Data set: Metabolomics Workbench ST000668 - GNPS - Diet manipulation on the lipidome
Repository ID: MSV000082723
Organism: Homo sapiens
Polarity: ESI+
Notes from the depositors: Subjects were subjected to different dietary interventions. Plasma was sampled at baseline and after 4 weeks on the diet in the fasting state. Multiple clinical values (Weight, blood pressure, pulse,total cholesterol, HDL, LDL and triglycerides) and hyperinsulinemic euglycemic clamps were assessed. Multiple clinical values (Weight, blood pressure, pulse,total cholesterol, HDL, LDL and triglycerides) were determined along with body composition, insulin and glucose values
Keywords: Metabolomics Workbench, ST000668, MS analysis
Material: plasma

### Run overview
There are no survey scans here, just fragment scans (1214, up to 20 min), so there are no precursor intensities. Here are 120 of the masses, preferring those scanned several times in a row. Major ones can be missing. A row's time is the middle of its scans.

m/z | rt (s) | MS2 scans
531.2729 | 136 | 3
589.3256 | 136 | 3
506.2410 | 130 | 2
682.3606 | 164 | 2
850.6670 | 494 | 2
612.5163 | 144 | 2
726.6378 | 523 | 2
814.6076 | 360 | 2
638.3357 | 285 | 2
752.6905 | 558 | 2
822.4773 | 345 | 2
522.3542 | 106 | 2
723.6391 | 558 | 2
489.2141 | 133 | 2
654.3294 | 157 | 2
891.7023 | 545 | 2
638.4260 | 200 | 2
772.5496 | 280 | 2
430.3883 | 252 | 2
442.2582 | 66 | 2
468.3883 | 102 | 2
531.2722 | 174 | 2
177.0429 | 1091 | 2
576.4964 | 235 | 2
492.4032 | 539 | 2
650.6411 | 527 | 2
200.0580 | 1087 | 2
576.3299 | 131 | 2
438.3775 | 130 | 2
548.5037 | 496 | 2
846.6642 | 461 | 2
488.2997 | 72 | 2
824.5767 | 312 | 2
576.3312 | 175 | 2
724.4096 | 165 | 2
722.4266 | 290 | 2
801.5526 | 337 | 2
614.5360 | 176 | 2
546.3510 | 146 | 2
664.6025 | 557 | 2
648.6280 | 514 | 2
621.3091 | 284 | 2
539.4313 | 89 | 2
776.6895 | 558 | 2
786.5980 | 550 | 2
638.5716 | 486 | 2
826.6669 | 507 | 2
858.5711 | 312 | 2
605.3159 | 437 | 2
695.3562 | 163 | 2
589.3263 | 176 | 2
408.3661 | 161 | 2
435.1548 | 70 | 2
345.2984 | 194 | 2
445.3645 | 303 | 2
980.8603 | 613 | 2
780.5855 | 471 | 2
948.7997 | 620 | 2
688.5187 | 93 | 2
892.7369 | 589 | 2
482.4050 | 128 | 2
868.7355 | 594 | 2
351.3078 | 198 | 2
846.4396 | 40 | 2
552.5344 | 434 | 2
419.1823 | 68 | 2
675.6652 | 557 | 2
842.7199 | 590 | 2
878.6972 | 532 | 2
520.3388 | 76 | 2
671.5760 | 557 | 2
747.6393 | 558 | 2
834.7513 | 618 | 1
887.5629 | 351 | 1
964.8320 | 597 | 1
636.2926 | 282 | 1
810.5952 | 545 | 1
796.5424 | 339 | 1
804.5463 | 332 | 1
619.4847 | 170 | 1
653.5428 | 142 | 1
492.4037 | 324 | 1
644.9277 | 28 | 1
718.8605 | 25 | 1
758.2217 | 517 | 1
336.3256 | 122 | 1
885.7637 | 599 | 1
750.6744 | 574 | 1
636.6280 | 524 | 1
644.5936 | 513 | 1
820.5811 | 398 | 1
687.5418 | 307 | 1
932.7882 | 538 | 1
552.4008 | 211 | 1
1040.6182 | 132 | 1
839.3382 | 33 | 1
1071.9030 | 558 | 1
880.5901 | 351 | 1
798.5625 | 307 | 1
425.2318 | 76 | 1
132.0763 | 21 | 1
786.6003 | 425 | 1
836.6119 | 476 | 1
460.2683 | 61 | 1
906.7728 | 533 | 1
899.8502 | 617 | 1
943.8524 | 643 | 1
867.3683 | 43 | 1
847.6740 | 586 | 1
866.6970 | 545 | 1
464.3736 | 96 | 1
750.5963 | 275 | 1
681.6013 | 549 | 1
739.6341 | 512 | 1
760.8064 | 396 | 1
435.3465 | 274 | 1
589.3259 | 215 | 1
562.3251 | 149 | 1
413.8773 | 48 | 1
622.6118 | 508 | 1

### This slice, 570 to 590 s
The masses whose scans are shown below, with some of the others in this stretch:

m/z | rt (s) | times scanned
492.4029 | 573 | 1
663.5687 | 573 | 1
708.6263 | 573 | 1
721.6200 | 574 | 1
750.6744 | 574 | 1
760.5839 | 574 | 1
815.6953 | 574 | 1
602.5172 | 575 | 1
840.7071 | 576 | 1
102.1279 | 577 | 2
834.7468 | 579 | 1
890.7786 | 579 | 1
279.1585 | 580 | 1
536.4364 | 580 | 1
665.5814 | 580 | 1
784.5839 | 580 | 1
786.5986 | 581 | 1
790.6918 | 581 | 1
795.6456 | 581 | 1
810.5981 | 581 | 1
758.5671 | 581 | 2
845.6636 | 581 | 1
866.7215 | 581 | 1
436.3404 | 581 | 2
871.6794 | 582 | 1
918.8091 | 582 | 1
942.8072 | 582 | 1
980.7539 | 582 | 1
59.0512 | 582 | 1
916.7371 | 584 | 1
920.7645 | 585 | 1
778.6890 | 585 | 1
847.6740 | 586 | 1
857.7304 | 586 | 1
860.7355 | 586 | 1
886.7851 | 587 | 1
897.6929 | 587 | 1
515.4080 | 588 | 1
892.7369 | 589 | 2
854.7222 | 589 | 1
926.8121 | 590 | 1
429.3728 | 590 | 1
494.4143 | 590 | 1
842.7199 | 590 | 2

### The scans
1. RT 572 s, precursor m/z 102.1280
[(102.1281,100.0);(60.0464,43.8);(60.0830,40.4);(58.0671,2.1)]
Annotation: Ion formula probably C6H16N+.

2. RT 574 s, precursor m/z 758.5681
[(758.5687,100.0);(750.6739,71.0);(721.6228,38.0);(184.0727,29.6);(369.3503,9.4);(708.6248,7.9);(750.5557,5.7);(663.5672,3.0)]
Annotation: Composition C42H81NO8P+; not identified further.

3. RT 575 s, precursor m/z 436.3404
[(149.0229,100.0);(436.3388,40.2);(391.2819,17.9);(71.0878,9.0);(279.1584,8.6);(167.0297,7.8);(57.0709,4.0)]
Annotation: C26H46NO4+; most likely C26H42O4 as [M+NH4]+. No structure assigned. Confidence 0.92. Likely class: Benzene and substituted derivatives.
Assigned peaks: 436.3388 C26H46NO4+ (precursor); 391.2819 C24H39O4+ loss of C2H7N; 279.1584 C16H23O4+; 149.0229 C8H5O3+; 57.0709 C4H9+

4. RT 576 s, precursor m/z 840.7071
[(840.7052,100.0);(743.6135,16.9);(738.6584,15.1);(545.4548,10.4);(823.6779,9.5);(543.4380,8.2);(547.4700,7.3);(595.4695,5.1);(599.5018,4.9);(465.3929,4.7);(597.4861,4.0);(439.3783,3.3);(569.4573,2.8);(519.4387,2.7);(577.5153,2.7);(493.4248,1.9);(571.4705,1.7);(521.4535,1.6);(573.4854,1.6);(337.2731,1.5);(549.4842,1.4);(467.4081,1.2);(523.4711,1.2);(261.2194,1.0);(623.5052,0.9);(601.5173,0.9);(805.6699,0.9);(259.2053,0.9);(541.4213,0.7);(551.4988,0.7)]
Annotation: Composition C53H94NO6+; not identified further. Confidence 0.97.
Assigned peaks: 840.7052 C53H94NO6+ (precursor); 823.6779 C53H91O6+ loss of NH3; 805.6699 C53H89O5+ loss of H2O + NH3; 743.6135 C47H83O6+ loss of C6H11N; 623.5052 C41H67O4+; 601.5173 C39H69O4+; 599.5018 C39H67O4+; 597.4861 C39H65O4+; 595.4695 C39H63O4+; 577.5153 C37H69O4+; 573.4854 C37H65O4+; 571.4705 C37H63O4+; 569.4573 C37H61O4+; 549.4842 C35H65O4+; 547.4700 C35H63O4+; 545.4548 C35H61O4+; 543.4380 C35H59O4+; 541.4213 C35H57O4+; 523.4711 C33H63O4+; 521.4535 C33H61O4+; 519.4387 C33H59O4+; 493.4248 C31H57O4+; 467.4081 C29H55O4+; 465.3929 C29H53O4+; 439.3783 C27H51O4+; 337.2731 C21H37O3+; 261.2194 C18H29O+; 259.2053 C18H27O+

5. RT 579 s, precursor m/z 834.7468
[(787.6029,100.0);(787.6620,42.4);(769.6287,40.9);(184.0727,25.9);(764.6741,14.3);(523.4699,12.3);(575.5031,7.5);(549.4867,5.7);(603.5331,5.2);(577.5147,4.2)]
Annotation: Ion formula probably C52H100NO6+. This scan alone may not settle the call. Much of the strong signal is not assigned to this ion.

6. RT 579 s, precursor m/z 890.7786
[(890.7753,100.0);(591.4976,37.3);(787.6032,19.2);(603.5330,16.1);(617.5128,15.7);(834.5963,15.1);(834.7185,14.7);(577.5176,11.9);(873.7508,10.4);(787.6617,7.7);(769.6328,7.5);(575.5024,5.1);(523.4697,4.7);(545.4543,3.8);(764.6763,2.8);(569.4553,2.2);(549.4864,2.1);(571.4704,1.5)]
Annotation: Composition C55H104NO7+; not identified further. Confidence 0.99. Likely class: Glycerolipids.
Assigned peaks: 890.7753 C55H104NO7+ (precursor); 873.7508 C55H101O7+ loss of NH3; 834.7185 C51H96NO7+ loss of C4H8; 764.6763 C47H90NO6+; 617.5128 C39H69O5+; 603.5330 C39H71O4+; 591.4976 C37H67O5+; 577.5176 C37H69O4+; 575.5024 C37H67O4+; 549.4864 C35H65O4+; 545.4543 C35H61O4+; 523.4697 C33H63O4+

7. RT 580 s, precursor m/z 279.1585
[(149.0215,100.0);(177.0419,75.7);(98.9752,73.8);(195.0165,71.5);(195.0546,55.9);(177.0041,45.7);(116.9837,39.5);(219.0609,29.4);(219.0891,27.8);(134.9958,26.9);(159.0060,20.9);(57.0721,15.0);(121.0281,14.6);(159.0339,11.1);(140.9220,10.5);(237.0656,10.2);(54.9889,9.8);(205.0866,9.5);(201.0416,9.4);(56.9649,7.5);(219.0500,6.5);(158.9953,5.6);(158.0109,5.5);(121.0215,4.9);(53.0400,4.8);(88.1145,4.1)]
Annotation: Composition C16H23O4+; not identified further. Much of the strong signal is not assigned to this ion.

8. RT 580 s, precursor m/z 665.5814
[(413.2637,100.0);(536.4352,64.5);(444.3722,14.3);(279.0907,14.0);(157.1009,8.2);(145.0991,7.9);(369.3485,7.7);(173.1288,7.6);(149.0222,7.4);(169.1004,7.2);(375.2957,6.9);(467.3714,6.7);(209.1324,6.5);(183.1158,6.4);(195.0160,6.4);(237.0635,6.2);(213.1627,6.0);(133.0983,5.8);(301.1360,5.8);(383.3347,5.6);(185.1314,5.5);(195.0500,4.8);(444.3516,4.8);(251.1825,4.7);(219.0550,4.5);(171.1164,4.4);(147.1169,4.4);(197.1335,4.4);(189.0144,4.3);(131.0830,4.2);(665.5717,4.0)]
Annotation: Ion formula probably C45H77O3+. This spectrum alone may not be enough to confirm it. Much of the strong signal is not assigned to this ion.

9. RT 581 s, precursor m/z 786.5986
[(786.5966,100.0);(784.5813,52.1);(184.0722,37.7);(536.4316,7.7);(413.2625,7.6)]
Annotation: PC 36:2, C44H84NO8P, [M+H]+; phosphatidylcholine by its class-specific fragments.
Assigned peaks: 786.5966 C44H85NO8P+ (precursor); 536.4316 C32H58NO5+; 184.0722 C5H15NO4P+

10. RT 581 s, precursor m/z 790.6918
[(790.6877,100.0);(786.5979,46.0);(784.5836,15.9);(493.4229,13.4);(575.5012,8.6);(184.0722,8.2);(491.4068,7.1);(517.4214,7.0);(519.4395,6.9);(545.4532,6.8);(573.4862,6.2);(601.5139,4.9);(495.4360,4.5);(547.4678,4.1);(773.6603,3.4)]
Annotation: [M+NH4]+ of TG 46:3, C49H88O6 (rule-based lipid annotation).
Assigned peaks: 790.6877 C49H92NO6+ (precursor); 773.6603 C49H89O6+ loss of NH3; 575.5012 C37H67O4+; 573.4862 C37H65O4+; 545.4532 C35H61O4+; 519.4395 C33H59O4+; 517.4214 C33H57O4+; 493.4229 C31H57O4+; 491.4068 C31H55O4+

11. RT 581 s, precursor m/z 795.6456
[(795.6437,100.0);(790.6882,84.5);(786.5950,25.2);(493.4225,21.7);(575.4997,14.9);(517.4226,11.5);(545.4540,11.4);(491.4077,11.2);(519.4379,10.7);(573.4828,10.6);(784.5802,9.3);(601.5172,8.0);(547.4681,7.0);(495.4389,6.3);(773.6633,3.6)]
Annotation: Appears at about the same time as scan 10, and the two masses fit one molecule, C49H88O6, as [M+NH4]+ there and [M+Na]+ here. The ion is then C49H88NaO6+.

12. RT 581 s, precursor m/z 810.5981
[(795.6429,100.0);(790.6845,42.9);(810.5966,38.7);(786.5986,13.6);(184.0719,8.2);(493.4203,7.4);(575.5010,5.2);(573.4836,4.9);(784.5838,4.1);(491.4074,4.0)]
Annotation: Ion formula probably C46H85NO8P+. This scan alone may not settle the call. Much of the strong signal is not assigned to this ion.

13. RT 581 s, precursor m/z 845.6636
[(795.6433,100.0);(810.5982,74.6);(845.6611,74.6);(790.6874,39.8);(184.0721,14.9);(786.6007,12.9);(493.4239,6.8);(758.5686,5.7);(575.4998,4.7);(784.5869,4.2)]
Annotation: Ion formula probably C53H90NaO6+.
Assigned peaks: 845.6611 C53H90NaO6+ (precursor); 795.6433 C49H88NaO6+ loss of C4H2

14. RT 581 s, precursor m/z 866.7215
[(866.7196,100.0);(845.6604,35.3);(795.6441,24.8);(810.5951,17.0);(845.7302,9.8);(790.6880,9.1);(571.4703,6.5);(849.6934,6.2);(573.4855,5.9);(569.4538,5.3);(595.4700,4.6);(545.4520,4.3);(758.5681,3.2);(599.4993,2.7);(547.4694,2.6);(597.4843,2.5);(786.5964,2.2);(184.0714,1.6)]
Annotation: Composition C55H96NO6+; not identified further.

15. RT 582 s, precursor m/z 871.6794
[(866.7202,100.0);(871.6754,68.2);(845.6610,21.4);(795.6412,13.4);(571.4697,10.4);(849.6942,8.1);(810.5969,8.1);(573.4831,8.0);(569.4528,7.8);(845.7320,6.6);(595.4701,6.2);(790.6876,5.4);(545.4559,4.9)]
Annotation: Ion formula probably C55H92NaO6+.

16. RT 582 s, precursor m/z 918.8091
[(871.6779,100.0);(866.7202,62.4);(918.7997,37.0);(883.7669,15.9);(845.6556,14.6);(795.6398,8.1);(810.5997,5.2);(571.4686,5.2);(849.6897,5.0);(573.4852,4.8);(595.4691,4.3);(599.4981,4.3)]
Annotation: Ion formula probably C57H108NO7+. This scan alone may not settle the call. Much of the strong signal is not assigned to this ion.

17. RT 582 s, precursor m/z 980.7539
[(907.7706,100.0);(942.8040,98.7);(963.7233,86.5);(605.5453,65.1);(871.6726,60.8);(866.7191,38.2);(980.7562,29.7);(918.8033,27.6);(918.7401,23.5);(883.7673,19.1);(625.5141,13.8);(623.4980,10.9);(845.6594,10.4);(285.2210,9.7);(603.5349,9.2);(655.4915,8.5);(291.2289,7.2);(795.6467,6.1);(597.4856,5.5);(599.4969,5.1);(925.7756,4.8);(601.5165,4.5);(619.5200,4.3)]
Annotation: Ion formula probably C58H103NNaO9+. Another ion of the same compound would help confirm this. Confidence 0.50.
Assigned peaks: 980.7562 C58H103NNaO9+ (precursor); 963.7233 C58H100NaO9+ loss of NH3; 883.7673 C56H101NO6+•; 625.5141 C39H70NaO4+; 623.4980 C39H68NaO4+; 605.5453 C37H74NaO4+; 599.4969 C37H68NaO4+; 291.2289 C17H32NaO2+; 285.2210 C20H29O+

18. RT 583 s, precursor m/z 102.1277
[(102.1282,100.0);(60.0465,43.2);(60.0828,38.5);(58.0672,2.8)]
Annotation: Ion formula probably C6H16N+.

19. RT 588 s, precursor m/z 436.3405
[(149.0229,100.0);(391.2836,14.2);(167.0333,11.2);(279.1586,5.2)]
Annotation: C26H46NO4+; most likely C26H42O4 as [M+NH4]+. No structure assigned. This scan alone may not settle the call. Confidence 0.86.
Assigned peaks: 391.2836 C24H39O4+ loss of C2H7N; 279.1586 C16H23O4+; 167.0333 C8H7O4+; 149.0229 C8H5O3+

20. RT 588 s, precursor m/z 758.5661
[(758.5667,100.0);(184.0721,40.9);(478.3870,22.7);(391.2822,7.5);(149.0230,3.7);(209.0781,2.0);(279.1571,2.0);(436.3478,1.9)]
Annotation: Fragments are those of a phosphatidylcholine. Mass fits PC 34:2, C42H80NO8P, as [M+H]+.
Assigned peaks: 758.5667 C42H81NO8P+ (precursor); 478.3870 C29H52NO4+; 391.2822 C24H39O4+; 279.1571 C16H23O4+; 184.0721 C5H15NO4P+; 149.0230 C8H5O3+

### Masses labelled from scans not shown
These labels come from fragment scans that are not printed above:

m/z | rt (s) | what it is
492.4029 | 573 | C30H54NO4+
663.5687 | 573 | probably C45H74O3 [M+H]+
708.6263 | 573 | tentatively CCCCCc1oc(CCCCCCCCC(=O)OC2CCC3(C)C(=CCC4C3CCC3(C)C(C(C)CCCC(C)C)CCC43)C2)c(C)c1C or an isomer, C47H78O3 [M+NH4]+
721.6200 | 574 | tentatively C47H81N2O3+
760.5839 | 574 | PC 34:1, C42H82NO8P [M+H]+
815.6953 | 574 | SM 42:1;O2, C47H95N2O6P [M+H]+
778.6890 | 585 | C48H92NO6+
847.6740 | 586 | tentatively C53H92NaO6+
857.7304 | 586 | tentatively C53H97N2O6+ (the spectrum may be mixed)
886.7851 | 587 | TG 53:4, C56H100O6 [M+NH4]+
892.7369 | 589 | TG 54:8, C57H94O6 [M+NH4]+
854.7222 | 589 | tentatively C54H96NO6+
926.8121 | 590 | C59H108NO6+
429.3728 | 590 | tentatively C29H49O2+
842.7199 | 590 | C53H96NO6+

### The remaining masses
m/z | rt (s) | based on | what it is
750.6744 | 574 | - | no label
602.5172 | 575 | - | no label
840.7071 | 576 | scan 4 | C53H94NO6+
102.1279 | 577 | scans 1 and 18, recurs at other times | tentatively C6H16N+ (perhaps background, or a peak's tail)
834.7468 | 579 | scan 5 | tentatively C52H100NO6+ (the spectrum may be mixed)
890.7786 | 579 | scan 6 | C55H104NO7+
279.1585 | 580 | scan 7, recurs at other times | probably C16H23O4+ (the spectrum may be mixed) (perhaps background, or a peak's tail)
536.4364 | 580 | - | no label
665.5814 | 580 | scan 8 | tentatively C45H77O3+ (the spectrum may be mixed)
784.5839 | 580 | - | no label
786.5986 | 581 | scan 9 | PC 36:2, C44H84NO8P [M+H]+
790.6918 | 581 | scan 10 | TG 46:3, C49H88O6 [M+NH4]+
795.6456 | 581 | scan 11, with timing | probably [M+Na]+ of the molecule that gives 790.6918 (TG 46:3)
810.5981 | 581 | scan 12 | tentatively C46H85NO8P+ (the spectrum may be mixed)
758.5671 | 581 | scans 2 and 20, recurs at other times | PC 34:2, C42H80NO8P [M+H]+ (perhaps background, or a peak's tail)
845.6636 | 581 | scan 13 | tentatively C53H90NaO6+
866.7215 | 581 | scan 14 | probably C55H96NO6+
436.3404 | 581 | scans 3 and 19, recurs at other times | probably C26H42O4 [M+NH4]+ (perhaps background, or a peak's tail)
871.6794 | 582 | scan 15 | tentatively C55H92NaO6+
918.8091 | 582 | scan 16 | tentatively C57H108NO7+ (the spectrum may be mixed)
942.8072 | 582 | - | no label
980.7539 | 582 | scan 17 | tentatively C58H103NNaO9+
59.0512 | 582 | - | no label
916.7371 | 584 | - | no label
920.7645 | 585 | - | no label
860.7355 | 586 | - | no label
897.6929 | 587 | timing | probably [M+Na]+ of the molecule that gives 892.7369 (TG 54:8)
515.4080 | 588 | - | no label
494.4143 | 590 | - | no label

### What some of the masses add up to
- At 581 s, 2 masses probably come from one molecule, TG 46:3 (C49H88O6): 790.6918 [M+NH4]+ and 795.6456 [M+Na]+.
- At 589 s, 2 masses probably come from one molecule, TG 54:8 (C57H94O6): 892.7369 [M+NH4]+ and 897.6929 [M+Na]+.